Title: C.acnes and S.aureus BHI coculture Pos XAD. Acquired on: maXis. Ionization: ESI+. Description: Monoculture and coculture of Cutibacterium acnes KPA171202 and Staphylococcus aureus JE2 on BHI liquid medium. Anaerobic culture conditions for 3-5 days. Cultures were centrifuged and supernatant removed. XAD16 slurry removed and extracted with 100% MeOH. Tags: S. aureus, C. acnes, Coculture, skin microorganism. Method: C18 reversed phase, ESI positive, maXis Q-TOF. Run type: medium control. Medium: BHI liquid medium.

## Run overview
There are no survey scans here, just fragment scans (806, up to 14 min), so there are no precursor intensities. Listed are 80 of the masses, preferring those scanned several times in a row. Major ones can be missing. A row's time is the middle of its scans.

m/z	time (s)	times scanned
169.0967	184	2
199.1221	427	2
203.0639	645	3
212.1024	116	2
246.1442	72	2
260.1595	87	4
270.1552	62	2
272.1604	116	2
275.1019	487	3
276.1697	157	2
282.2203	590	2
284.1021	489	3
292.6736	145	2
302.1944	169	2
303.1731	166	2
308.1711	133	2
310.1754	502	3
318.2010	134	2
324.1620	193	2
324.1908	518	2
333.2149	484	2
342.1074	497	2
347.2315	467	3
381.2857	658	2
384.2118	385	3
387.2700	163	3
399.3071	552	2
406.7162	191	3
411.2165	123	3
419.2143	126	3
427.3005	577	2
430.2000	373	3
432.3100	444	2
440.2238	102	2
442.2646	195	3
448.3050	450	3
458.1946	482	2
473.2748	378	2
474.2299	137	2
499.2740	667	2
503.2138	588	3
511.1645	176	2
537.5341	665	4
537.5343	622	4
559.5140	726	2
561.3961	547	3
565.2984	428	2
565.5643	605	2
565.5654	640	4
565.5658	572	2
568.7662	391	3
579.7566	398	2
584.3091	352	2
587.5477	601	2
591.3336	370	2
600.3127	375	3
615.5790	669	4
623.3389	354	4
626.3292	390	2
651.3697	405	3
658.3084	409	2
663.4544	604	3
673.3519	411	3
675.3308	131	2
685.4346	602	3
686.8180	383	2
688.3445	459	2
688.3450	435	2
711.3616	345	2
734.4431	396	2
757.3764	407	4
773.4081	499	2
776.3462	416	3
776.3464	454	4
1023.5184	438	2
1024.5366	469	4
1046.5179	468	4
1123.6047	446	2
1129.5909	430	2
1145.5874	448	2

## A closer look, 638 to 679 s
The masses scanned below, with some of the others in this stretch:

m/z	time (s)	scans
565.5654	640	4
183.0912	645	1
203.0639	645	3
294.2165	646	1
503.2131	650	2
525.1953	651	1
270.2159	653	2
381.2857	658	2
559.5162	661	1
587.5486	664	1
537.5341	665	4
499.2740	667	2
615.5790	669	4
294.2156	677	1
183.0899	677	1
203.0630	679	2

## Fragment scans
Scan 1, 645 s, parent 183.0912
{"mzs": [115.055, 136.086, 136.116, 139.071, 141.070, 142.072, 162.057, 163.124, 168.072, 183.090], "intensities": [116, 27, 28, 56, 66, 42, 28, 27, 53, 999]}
The ion is C12H11N2+.

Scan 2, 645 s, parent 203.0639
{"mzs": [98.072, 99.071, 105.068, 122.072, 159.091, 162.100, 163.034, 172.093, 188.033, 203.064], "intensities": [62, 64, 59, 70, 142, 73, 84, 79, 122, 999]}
Best ion formula, uncertain: C11H11N2S+. A better scan would help confirm this.

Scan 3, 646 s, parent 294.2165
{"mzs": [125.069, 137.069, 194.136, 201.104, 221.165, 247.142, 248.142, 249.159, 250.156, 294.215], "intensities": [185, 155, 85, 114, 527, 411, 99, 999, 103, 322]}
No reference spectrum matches. Formula: undetermined. Losses from the precursor: C2H7N to 249.159.

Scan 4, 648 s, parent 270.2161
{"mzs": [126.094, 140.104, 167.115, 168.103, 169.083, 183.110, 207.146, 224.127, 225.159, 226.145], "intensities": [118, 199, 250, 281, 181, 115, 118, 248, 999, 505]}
The ion is C14H28N3O2+. A better scan would help confirm this. Some main peaks are unassigned, so the spectrum may be mixed.

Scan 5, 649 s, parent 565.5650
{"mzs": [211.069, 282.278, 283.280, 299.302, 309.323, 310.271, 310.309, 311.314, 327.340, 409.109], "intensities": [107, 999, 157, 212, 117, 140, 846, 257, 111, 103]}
Ion C36H73N2O2+, likely [M+H]+ of C36H72N2O2; structure open.
Fragment ions:
- 310.309 C20H40NO+
- 282.278 C18H36NO+
Chance of each structure for C36H72N2O2 [M+H]+:
- N-[2-(hexadecanoylamino)ethyl]octadecanamide, CCCCCCCCCCCCCCCCCC(=O)NCCNC(=O)CCCCCCCCCCCCCCC (21%)
- N-[4-(hexadecanoylamino)butyl]hexadecanamide, CCCCCCCCCCCCCCCC(=O)NCCCCNC(=O)CCCCCCCCCCCCCCC (9%)
- other (70%)

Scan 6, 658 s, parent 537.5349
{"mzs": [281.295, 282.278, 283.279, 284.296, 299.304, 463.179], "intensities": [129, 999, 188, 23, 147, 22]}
[M+H]+ of C34H68N2O2; a weak lead is N-[2-(hexadecanoylamino)ethyl]hexadecanamide, CCCCCCCCCCCCCCCC(=O)NCCNC(=O)CCCCCCCCCCCCCCC or something close to it. A better scan would help confirm this.
Fragment ions:
- 299.304 C18H39N2O+
- 282.278 C18H36NO+
- 281.295 C18H37N2+

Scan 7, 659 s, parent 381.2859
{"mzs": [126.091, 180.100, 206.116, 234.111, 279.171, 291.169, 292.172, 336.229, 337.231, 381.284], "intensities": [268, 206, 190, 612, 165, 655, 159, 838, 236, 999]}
Ion C20H37N4O3+, likely [M+H]+ of C20H36N4O3; structure open.
Fragment ions:
- 381.284 C20H37N4O3+ precursor
- 336.229 C18H30N3O3+
- 279.171 C15H23N2O3+
- 180.100 C8H12N4O+•
- 126.091 C7H12NO+
Chance of each structure for C20H36N4O3 [M+H]+:
- CCCCN1C(=O)C(CC(=O)NCCCN(C)C)CC(C(=O)N(C)C)=C1C (11%)
- other (89%)

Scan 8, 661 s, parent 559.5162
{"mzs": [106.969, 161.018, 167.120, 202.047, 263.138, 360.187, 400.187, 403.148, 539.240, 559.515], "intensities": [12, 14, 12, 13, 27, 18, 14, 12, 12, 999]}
Comes out with scan 6, and the two masses fit one molecule, C34H68N2O2, as [M+H]+ there and [M+Na]+ here. That would make the ion C34H68N2NaO2+.

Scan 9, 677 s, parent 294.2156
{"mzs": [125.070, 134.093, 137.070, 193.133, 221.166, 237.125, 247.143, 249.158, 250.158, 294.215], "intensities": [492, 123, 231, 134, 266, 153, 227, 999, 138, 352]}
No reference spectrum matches. Formula: undetermined. Losses from the precursor: C2H7N to 249.158.

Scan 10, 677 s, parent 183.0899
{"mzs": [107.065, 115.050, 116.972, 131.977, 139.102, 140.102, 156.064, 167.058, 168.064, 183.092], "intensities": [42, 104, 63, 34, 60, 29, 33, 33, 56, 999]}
The ion is C12H11N2+. A better scan would help confirm this.

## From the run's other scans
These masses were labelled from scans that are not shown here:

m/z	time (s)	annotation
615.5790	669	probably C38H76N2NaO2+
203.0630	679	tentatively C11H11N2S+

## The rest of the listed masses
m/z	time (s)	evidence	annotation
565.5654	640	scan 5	probably C36H72N2O2 [M+H]+
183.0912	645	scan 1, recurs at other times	probably C12H11N2+ (perhaps background, or a peak's tail)
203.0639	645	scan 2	tentatively C11H11N2S+
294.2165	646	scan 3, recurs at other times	unknown (perhaps background, or a peak's tail)
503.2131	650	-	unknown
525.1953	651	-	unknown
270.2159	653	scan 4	probably C14H28N3O2+ (the spectrum may be mixed)
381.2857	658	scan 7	probably C20H36N4O3 [M+H]+
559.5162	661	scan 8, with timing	probably [M+Na]+ of the molecule that gives 537.5341 (tentatively N-[2-(hexadecanoylamino)ethyl]hexadecanamide or an isomer), usually a lab contaminant
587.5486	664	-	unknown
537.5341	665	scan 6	tentatively N-[2-(hexadecanoylamino)ethyl]hexadecanamide or an isomer, C34H68N2O2 [M+H]+, usually a lab contaminant
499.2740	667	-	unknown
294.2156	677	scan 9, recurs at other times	unknown (perhaps background, or a peak's tail)
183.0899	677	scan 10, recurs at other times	probably C12H11N2+ (perhaps background, or a peak's tail)

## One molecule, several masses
- At 665 s, 2 masses probably come from one molecule, tentatively N-[2-(hexadecanoylamino)ethyl]hexadecanamide or an isomer (C34H68N2O2), usually a lab contaminant: 537.5341 [M+H]+ and 559.5162 [M+Na]+.